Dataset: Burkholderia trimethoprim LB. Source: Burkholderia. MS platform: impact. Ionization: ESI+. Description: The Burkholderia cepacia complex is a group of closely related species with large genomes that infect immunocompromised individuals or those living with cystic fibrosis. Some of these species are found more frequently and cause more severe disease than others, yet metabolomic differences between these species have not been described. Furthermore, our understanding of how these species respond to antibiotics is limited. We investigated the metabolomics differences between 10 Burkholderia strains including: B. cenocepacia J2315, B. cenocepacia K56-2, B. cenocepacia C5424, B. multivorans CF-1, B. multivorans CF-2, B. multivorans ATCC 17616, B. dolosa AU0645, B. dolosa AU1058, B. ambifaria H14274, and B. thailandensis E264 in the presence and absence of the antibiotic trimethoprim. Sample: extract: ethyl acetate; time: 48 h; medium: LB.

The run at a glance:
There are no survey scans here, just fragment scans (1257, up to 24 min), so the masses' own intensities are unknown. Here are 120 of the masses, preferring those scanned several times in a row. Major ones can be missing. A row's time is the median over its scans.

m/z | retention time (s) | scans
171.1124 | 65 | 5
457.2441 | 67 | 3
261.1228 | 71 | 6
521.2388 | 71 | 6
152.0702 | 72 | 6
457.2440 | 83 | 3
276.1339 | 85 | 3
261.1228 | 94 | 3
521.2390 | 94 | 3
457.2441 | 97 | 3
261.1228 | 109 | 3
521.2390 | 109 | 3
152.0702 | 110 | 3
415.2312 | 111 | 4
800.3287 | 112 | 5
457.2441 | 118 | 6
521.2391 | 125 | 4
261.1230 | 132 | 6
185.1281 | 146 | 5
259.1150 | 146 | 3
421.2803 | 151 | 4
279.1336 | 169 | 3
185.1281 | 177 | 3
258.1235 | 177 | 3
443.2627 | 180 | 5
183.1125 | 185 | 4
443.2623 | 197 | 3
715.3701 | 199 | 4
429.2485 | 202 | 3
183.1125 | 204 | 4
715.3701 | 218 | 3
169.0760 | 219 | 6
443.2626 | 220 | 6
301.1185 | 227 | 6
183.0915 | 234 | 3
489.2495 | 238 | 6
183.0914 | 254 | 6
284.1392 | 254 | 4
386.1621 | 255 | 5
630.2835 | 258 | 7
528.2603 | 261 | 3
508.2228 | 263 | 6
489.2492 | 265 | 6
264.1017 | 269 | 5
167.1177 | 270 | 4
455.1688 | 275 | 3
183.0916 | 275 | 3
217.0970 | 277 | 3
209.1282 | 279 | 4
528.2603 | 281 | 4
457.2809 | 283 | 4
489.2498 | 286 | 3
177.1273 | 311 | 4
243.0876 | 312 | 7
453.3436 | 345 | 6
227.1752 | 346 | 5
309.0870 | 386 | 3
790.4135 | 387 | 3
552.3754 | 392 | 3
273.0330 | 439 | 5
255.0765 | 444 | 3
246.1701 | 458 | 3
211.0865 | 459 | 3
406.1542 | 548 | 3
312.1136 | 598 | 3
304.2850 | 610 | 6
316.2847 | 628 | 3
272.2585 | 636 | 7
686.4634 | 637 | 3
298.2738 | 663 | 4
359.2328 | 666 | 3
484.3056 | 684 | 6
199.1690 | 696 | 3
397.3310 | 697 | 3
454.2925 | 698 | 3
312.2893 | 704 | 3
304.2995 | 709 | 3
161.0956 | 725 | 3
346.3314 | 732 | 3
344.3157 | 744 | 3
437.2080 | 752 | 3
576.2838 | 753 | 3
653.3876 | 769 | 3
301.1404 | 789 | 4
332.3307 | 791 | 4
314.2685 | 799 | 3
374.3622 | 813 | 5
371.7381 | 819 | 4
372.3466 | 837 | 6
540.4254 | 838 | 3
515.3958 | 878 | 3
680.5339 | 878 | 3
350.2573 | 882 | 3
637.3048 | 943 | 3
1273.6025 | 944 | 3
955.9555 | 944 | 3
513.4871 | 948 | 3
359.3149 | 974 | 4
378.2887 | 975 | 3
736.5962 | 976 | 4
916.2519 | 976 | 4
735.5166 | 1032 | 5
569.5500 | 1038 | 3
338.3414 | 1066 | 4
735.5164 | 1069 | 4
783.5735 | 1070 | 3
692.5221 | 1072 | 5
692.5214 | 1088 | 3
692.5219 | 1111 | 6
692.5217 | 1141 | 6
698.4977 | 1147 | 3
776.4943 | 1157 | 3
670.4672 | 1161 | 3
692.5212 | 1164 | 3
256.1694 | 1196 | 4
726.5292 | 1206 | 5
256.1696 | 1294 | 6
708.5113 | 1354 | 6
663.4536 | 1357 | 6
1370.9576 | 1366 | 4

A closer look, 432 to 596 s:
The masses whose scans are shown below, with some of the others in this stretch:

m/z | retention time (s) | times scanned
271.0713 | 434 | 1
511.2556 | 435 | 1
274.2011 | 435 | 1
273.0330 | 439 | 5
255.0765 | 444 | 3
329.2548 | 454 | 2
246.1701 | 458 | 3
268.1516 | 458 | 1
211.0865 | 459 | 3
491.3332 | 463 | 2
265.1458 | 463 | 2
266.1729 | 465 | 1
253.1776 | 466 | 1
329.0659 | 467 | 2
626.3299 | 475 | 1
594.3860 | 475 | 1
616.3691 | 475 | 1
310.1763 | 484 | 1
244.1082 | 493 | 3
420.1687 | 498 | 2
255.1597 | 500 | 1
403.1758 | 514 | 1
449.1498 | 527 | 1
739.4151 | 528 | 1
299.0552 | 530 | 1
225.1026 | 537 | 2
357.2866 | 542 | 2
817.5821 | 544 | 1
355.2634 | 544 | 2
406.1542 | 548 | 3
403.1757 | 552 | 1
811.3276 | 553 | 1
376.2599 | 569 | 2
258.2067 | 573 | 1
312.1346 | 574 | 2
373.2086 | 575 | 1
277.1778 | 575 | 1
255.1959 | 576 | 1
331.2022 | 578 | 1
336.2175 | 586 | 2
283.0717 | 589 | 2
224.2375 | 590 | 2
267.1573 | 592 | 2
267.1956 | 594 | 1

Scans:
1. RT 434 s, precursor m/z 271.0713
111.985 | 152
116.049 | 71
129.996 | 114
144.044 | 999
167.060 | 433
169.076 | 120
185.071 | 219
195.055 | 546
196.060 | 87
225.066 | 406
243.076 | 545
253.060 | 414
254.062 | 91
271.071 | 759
Likely formula C14H10N2O4 ([M+H]+, ion C14H11N2O4+). Confidence 0.97.
Ranked candidates for C14H10N2O4 [M+H]+:
- O=C(O)c1cc2c([nH]c3ccccc32)c(C(=O)CO)n1 (in silico) (0.15)
- none of these (0.85)
Peak assignments:
- 271.071 C14H11N2O4+ precursor
- 253.060 C14H9N2O3+ (loss of H2O)
- 243.076 C13H11N2O3+ (loss of CO)
- 225.066 C13H9N2O2+ (loss of CH2O2)
- 195.055 C12H7N2O+ (loss of C2H4O3)
- 185.071 C11H9N2O+ (loss of C3H2O3)
- 169.076 C11H9N2+
- 167.060 C11H7N2+
- 144.044 C9H6NO+
- 116.049 C8H6N+

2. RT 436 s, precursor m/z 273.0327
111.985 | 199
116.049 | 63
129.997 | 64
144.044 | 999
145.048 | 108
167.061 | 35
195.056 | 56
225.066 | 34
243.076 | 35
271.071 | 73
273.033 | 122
[M+H]+ of C13H8N2O3S, probably Indolokine A5, O=C(O)c1csc(C(=O)c2c[nH]c3ccccc23)n1. Confidence 0.73. Likely class: Indoles and derivatives.
Ranked candidates for C13H8N2O3S [M+H]+:
- Indolokine A5, O=C(O)c1csc(C(=O)c2c[nH]c3ccccc23)n1 (0.73)
- 1H-indole-3-carbonyl 1,3-thiazole-4-carboxylate, O=C(OC(=O)c1c[nH]c2ccccc12)c1cscn1 (0.03)
- none of these (0.24)
Peak assignments:
- 273.033 C13H9N2O3S+ precursor
- 195.056 C12H7N2O+ (loss of CH2O2S)
- 144.044 C9H6NO+ (*C(=O)c1c[nH]c2ccccc12)
- 129.997 C4H4NO2S+ (*c1nc(C(=O)O)cs1)
- 116.049 C8H6N+ (*c1c[nH]c2ccccc12)
- 111.985 C4H2NOS+

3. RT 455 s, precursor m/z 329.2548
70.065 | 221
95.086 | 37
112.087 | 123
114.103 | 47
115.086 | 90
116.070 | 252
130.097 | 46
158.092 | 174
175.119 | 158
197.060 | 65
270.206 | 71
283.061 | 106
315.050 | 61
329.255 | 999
Likely formula C16H32N4O3 ([M+H]+, ion C16H33N4O3+). Confidence 0.96. Likely class: Carboxylic acids and derivatives.
Peak assignments:
- 329.255 C16H33N4O3+ precursor
- 270.206 C15H28NO3+ (loss of CH5N3)
- 175.119 C6H15N4O2+
- 158.092 C6H12N3O2+
- 130.097 C5H12N3O+
- 116.070 C5H10NO2+
- 115.086 C5H11N2O+
- 114.103 C5H12N3+
- 112.087 C5H10N3+
- 95.086 C7H11+
- 70.065 C4H8N+

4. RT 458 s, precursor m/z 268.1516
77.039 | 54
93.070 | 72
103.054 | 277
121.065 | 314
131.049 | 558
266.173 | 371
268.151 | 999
Likely formula C12H23NO4 ([M+Na]+, ion C12H23NNaO4+). Another ion of the same compound would help confirm this. Confidence 0.92.
Peak assignments:
- 268.151 C12H23NNaO4+ precursor
- 131.049 C9H7O+
- 121.065 C8H9O+
- 103.054 C8H7+
- 93.070 C7H9+
- 77.039 C6H5+

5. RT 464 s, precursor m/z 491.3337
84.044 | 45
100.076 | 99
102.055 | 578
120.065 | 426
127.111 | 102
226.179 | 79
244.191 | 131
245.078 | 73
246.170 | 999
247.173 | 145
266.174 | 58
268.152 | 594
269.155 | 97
Appears at about the same time as scan 4, and the two masses fit one molecule, C12H23NO4, as [M+Na]+ there and [2M+H]+ here. That would make the ion C24H47N2O8+.
Peak assignments:
- 266.174 C15H24NO3+
- 246.170 C12H24NO4+
- 244.191 C13H26NO3+
- 226.179 C13H24NO2+
- 127.111 C8H15O+
- 120.065 C4H10NO3+
- 102.055 C4H8NO2+
- 100.076 C5H10NO+
- 84.044 C4H6NO+

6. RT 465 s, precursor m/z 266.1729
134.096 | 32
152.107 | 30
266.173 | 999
Likely formula C13H25NO3 ([M+Na]+, ion C13H25NNaO3+). Another ion of the same compound would help confirm this. Confidence 0.83.
Peak assignments:
- 266.173 C13H25NNaO3+ precursor
- 152.107 C9H14NO+
- 134.096 C9H12N+

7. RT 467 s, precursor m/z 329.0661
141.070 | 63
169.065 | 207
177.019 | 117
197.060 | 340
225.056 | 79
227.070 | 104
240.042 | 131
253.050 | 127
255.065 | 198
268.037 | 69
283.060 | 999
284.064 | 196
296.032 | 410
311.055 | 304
Likely formula C17H12O7 ([M+H]+, ion C17H13O7+). Confidence 0.94.
Peak assignments:
- 311.055 C17H11O6+ (loss of H2O)
- 283.060 C16H11O5+ (loss of CH2O2)
- 255.065 C15H11O4+ (loss of C2H2O3)
- 253.050 C15H9O4+ (loss of C2H4O3)
- 240.042 C14H8O4+•
- 227.070 C14H11O3+
- 197.060 C13H9O2+
- 169.065 C12H9O+
- 141.070 C11H9+

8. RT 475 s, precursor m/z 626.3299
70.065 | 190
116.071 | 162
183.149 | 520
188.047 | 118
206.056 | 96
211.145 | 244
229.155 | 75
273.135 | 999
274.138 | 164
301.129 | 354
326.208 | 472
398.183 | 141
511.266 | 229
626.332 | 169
Likely formula C31H43N7O7 ([M+H]+, ion C31H44N7O7+). Confidence 0.75.
Peak assignments:
- 626.332 C31H44N7O7+ precursor
- 511.266 C26H35N6O5+
- 273.135 C14H17N4O2+
- 229.155 C11H21N2O3+
- 211.145 C11H19N2O2+
- 206.056 C9H8N3O3+
- 188.047 C11H8O3+•
- 183.149 C10H19N2O+
- 116.071 C5H10NO2+
- 70.065 C4H8N+

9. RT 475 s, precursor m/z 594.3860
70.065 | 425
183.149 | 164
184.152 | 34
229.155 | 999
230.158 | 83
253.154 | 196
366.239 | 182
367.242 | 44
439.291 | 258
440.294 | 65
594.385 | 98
Likely formula C30H51N5O7 ([M+H]+, ion C30H52N5O7+). Confidence 0.88.
Peak assignments:
- 594.385 C30H52N5O7+ precursor
- 439.291 C22H39N4O5+
- 366.239 C19H32N3O4+
- 253.154 C13H21N2O3+
- 229.155 C11H21N2O3+
- 183.149 C10H19N2O+
- 70.065 C4H8N+

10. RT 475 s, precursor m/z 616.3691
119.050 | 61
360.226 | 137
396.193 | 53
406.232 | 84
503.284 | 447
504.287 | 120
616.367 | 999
Elutes with scan 9, and together they fit one molecule, C30H51N5O7, as [M+H]+ there and [M+Na]+ here. So this ion is probably C30H51N5NaO7+.
Peak assignments:
- 616.367 C30H51N5NaO7+ precursor
- 360.226 C18H31N3NaO3+

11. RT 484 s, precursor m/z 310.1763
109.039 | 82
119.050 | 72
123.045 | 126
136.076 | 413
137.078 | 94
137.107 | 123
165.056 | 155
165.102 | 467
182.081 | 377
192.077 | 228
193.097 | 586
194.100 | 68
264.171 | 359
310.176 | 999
Likely formula C15H23N3O4 ([M+H]+, ion C15H24N3O4+). Confidence 0.90. Likely class: Carboxylic acids and derivatives. This scan alone may not settle the call.
Peak assignments:
- 310.176 C15H24N3O4+ precursor
- 264.171 C14H22N3O2+ (loss of CH2O2)
- 193.097 C10H13N2O2+
- 192.077 C9H10N3O2+
- 182.081 C9H12NO3+
- 165.102 C9H13N2O+
- 137.107 C8H13N2+
- 136.076 C8H10NO+
- 123.045 C7H7O2+
- 119.050 C8H7O+
- 109.039 C5H5N2O+

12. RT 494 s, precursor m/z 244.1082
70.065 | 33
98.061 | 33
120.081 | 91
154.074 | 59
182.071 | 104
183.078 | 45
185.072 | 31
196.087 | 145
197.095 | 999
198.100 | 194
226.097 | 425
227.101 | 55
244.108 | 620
Likely formula C13H13N3O2 ([M+H]+, ion C13H14N3O2+). Confidence 0.79.
Peak assignments:
- 244.108 C13H14N3O2+ precursor
- 226.097 C13H12N3O+ (loss of H2O)
- 197.095 C12H11N3+•
- 196.087 C12H10N3+ (loss of CH4O2)
- 182.071 C11H8N3+ (loss of C2H6O2)
- 120.081 C8H10N+

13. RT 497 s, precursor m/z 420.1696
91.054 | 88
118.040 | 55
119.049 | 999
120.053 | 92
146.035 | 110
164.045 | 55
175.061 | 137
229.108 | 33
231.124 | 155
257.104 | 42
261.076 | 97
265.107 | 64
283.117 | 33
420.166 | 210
Small ions: 91.054 C7H7+.

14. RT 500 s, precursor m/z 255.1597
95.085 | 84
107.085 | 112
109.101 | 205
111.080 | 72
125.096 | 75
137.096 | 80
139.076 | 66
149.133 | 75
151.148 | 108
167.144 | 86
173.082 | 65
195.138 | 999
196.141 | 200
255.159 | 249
Likely formula C14H22O4 ([M+H]+, ion C14H23O4+). Confidence 0.88.
Peak assignments:
- 255.159 C14H23O4+ precursor
- 195.138 C12H19O2+ (loss of C2H4O2)
- 151.148 C11H19+
- 149.133 C11H17+
- 139.076 C8H11O2+
- 137.096 C9H13O+
- 125.096 C8H13O+
- 111.080 C7H11O+
- 109.101 C8H13+
- 107.085 C8H11+
- 95.085 C7H11+

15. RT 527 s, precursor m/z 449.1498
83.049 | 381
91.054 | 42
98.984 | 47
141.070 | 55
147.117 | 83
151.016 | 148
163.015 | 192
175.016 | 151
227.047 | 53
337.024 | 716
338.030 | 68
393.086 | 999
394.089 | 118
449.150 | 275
Tentatively CC(C)(C)c1ccc(OP2(=O)OCC3(COP(=O)(O)OC3)CO2)c(C(C)(C)C)c1 (C19H30O8P2, [M+H]+). Confidence 0.55.
Ranked candidates for C19H30O8P2 [M+H]+:
- CC(C)(C)c1ccc(OP2(=O)OCC3(COP(=O)(O)OC3)CO2)c(C(C)(C)C)c1 (0.55)
- none of these (0.45)
Peak assignments:
- 449.150 C19H31O8P2+ precursor
- 393.086 C15H23O8P2+ (loss of C4H8)
- 337.024 C11H15O8P2+
- 227.047 C10H12O4P+
- 175.016 C6H8O4P+
- 163.015 C5H8O4P+
- 147.117 C11H15+
- 141.070 C11H9+
- 98.984 H4O4P+
- 91.054 C7H7+
- 83.049 C5H7O+

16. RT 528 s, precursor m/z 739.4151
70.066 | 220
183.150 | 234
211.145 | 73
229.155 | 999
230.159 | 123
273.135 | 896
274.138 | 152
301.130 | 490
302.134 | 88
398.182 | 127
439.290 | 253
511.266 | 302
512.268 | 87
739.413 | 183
Likely formula C37H54N8O8 ([M+H]+, ion C37H55N8O8+). Confidence 0.84. Likely class: Carboxylic acids and derivatives.
Peak assignments:
- 739.413 C37H55N8O8+ precursor
- 439.290 C22H39N4O5+
- 301.130 C15H17N4O3+
- 273.135 C14H17N4O2+
- 229.155 C11H21N2O3+
- 211.145 C11H19N2O2+
- 183.150 C10H19N2O+
- 70.066 C4H8N+

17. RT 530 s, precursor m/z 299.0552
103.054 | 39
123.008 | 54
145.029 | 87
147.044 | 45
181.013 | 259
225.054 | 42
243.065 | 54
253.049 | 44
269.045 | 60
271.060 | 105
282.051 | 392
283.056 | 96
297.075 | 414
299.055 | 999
Likely formula C16H10O6 ([M+H]+, ion C16H11O6+). Confidence 0.99.
Ranked candidates for C16H10O6 [M+H]+:
- Irisone B, O=c1c(-c2ccccc2O)coc2cc3c(c(O)c12)OCO3 (0.27)
- Irilone, O=c1c(-c2ccc(O)cc2)coc2cc3c(c(O)c12)OCO3 (0.10)
- O=c1cc(-c2ccccc2O)oc2cc3c(c(O)c12)OCO3 (in silico) (0.06)
- none of these (0.57)
Peak assignments:
- 299.055 C16H11O6+ precursor
- 282.051 C16H10O5+•
- 271.060 C15H11O5+ (loss of CO)
- 269.045 C15H9O5+ (loss of CH2O)
- 253.049 C15H9O4+ (loss of CH2O2)
- 243.065 C14H11O4+ (loss of C2O2)
- 225.054 C14H9O3+ (loss of C2H2O3)
- 181.013 C8H5O5+
- 147.044 C9H7O2+
- 103.054 C8H7+

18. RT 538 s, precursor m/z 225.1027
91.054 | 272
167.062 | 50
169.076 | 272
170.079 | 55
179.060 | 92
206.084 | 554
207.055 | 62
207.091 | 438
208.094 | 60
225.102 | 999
Composition C14H13N2O+; not identified further. Confidence 1.00.
Peak assignments:
- 225.102 C14H13N2O+ precursor
- 207.091 C14H11N2+ (loss of H2O)
- 206.084 C14H10N2+•
- 179.060 C12H7N2+ (loss of C2H6O)
- 169.076 C11H9N2+ (loss of C3H4O)
- 91.054 C7H7+

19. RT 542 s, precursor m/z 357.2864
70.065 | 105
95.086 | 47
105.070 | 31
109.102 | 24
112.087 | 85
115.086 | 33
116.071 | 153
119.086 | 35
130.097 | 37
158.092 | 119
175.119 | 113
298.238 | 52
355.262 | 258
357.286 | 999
Composition C18H37N4O3+; not identified further. Confidence 1.00. Likely class: Carboxylic acids and derivatives.
Peak assignments:
- 357.286 C18H37N4O3+ precursor
- 298.238 C17H32NO3+ (loss of CH5N3)
- 175.119 C6H15N4O2+
- 158.092 C6H12N3O2+
- 130.097 C5H12N3O+
- 119.086 C9H11+
- 116.071 C5H10NO2+
- 115.086 C5H11N2O+
- 112.087 C5H10N3+
- 109.102 C8H13+
- 105.070 C8H9+
- 95.086 C7H11+
- 70.065 C4H8N+

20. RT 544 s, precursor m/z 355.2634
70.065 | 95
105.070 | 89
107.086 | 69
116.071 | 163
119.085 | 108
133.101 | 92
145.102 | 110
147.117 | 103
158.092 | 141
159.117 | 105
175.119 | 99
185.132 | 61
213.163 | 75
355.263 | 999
Small ions: 159.117 C12H15+, 147.117 C11H15+, 145.102 C11H13+, 133.101 C10H13+, 119.085 C9H11+, 116.071 C5H10NO2+, 107.086 C8H11+, 105.070 C8H9+, 70.065 C4H8N+.

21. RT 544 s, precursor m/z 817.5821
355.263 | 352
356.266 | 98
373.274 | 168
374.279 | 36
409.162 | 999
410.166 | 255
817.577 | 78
Composition C48H81O10+; not identified further.

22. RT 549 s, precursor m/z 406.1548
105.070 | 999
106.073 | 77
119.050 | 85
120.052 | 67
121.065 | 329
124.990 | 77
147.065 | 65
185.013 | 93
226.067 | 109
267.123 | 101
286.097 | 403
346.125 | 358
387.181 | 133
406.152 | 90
Small ions: 121.065 C8H9O+, 105.070 C8H9+.

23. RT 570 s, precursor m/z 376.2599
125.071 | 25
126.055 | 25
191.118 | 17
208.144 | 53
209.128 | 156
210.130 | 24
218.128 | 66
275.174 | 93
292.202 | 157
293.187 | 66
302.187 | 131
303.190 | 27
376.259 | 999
[M+H]+ of C21H33N3O3, probably CC(C)(C)C(=O)Nc1cc(NC(=O)C(C)(C)C)cc(NC(=O)C(C)(C)C)c1. Confidence 0.71. Likely class: Benzene and substituted derivatives.
Ranked candidates for C21H33N3O3 [M+H]+:
- CC(C)(C)C(=O)Nc1cc(NC(=O)C(C)(C)C)cc(NC(=O)C(C)(C)C)c1 (0.71)
- none of these (0.29)
Peak assignments:
- 376.259 C21H34N3O3+ precursor
- 302.187 C17H24N3O2+ (loss of C4H10O)
- 293.187 C16H25N2O3+ (loss of C5H9N)
- 292.202 C16H26N3O2+ (*Nc1cc(NC(=O)C(C)(C)C)cc(NC(=O)C(C)(C)C)c1)
- 218.128 C12H16N3O+
- 209.128 C11H17N2O2+
- 208.144 C11H18N3O+
- 191.118 C11H15N2O+
- 126.055 C6H8NO2+
- 125.071 C6H9N2O+

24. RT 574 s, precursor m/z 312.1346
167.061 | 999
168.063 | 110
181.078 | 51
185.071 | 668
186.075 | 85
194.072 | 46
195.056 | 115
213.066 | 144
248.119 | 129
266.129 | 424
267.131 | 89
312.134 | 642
Tentatively CC(C)C(NC(=O)c1cc2c(cn1)[nH]c1ccccc12)C(=O)O (C17H17N3O3, [M+H]+). Confidence 0.58.
Ranked candidates for C17H17N3O3 [M+H]+:
- CC(C)C(NC(=O)c1cc2c(cn1)[nH]c1ccccc12)C(=O)O (0.58)
- CC(C)C(NC(=O)c1nccc2c1[nH]c1ccccc12)C(=O)O (in silico) (0.05)
- none of these (0.37)
Peak assignments:
- 312.134 C17H18N3O3+ precursor
- 266.129 C16H16N3O+ (loss of CH2O2)
- 213.066 C12H9N2O2+ (loss of C5H9NO)
- 195.056 C12H7N2O+
- 194.072 C12H8N3+
- 185.071 C11H9N2O+
- 167.061 C11H7N2+

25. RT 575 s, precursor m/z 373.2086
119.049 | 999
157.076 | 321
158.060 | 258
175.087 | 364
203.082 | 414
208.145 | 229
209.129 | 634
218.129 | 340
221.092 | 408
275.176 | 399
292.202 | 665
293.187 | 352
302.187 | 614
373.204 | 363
Small ions: 157.076 C10H9N2+.

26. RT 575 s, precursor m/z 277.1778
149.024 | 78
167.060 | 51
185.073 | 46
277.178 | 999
Ion formula probably C15H26NaO3+. Another ion of the same compound would help confirm this.

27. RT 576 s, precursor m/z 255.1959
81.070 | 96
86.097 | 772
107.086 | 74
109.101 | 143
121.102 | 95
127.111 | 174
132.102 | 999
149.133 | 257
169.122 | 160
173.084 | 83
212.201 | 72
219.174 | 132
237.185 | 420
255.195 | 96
Neutral losses: H2O to 237.185, 2 H2O to 219.174. Small ions: 169.122 C10H17O2+, 149.133 C11H17+, 121.102 C9H13+, 109.101 C8H13+, 107.086 C8H11+, 81.070 C6H9+.

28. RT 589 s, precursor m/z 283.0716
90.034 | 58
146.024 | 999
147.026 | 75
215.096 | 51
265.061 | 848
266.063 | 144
Likely formula C15H10N2O4 ([M+H]+, ion C15H11N2O4+). Confidence 1.00. Likely class: Diazanaphthalenes.
Ranked candidates for C15H10N2O4 [M+H]+:
- 2-(2,4-dioxo-1H-quinazolin-3-yl)benzoic acid, O=C(O)c1ccccc1-n1c(=O)[nH]c2ccccc2c1=O (0.48)
- none of these (0.52)
Peak assignments:
- 265.061 C15H9N2O3+ (loss of H2O)
- 90.034 C6H4N+

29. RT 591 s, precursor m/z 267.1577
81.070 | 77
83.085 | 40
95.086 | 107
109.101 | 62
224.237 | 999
Ion formula probably C15H23O4+. This spectrum alone may not be enough to confirm it. Some main peaks are unassigned, so the spectrum may be mixed.

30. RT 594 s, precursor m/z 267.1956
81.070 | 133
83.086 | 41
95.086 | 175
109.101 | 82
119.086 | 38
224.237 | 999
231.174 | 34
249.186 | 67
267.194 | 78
Ion formula probably C16H27O3+. This spectrum alone may not be enough to confirm it. Some main peaks are unassigned, so the spectrum may be mixed.

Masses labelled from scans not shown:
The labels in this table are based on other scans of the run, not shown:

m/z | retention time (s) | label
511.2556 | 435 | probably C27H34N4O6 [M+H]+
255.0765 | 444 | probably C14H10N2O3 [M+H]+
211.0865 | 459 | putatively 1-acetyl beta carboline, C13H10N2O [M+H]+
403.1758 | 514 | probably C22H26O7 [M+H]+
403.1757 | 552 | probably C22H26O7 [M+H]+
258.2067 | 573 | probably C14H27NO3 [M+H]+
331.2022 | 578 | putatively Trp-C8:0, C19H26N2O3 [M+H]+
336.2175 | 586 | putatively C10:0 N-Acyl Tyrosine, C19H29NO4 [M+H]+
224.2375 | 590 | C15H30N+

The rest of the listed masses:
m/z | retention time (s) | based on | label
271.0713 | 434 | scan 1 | probably C14H10N2O4 [M+H]+
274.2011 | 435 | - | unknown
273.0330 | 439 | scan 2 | likely Indolokine A5, C13H8N2O3S [M+H]+
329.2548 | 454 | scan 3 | probably C16H32N4O3 [M+H]+
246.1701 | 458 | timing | probably [M+H]+ of the molecule that gives 268.1516 (C12H23NO4)
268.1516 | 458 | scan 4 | probably C12H23NO4 [M+Na]+
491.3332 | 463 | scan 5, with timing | probably [2M+H]+ of the molecule that gives 268.1516 (C12H23NO4)
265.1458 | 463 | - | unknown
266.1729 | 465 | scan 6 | probably C13H25NO3 [M+Na]+
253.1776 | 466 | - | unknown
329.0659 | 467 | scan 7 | probably C17H12O7 [M+H]+
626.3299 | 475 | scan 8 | probably C31H43N7O7 [M+H]+
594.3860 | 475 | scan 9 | probably C30H51N5O7 [M+H]+
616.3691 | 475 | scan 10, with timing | probably [M+Na]+ of the molecule that gives 594.3860 (C30H51N5O7)
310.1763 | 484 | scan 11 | probably C15H23N3O4 [M+H]+
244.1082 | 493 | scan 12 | probably C13H13N3O2 [M+H]+
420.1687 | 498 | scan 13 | unknown
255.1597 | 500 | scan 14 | probably C14H22O4 [M+H]+
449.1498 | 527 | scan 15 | tentatively CC(C)(C)c1ccc(OP2(=O)OCC3(COP(=O)(O)OC3)CO2)c(C(C)(C)C)c1, C19H30O8P2 [M+H]+, usually a lab contaminant
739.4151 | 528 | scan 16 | probably C37H54N8O8 [M+H]+
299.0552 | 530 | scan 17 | probably C16H10O6 [M+H]+
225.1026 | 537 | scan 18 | C14H13N2O+
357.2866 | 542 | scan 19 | C18H37N4O3+
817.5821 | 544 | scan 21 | probably C48H81O10+
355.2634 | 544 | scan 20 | unknown
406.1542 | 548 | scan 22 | unknown
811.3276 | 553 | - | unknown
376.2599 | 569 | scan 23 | likely CC(C)(C)C(=O)Nc1cc(NC(=O)C(C)(C)C)cc(NC(=O)C(C)(C)C)c1, C21H33N3O3 [M+H]+, usually a lab contaminant
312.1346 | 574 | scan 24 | tentatively CC(C)C(NC(=O)c1cc2c(cn1)[nH]c1ccccc12)C(=O)O, C17H17N3O3 [M+H]+
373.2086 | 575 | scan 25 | unknown
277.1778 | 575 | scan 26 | tentatively C15H26NaO3+
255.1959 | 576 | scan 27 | unknown
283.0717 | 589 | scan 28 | probably C15H10N2O4 [M+H]+
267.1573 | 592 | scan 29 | tentatively C15H23O4+ (the spectrum may be mixed)
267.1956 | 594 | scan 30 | tentatively C16H27O3+ (the spectrum may be mixed)

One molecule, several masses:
- At 458 s, 3 masses probably come from one molecule, C12H23NO4: 268.1516 [M+Na]+, 246.1701 [M+H]+ and 491.3332 [2M+H]+.
- At 475 s, 2 masses probably come from one molecule, C30H51N5O7: 594.3860 [M+H]+ and 616.3691 [M+Na]+.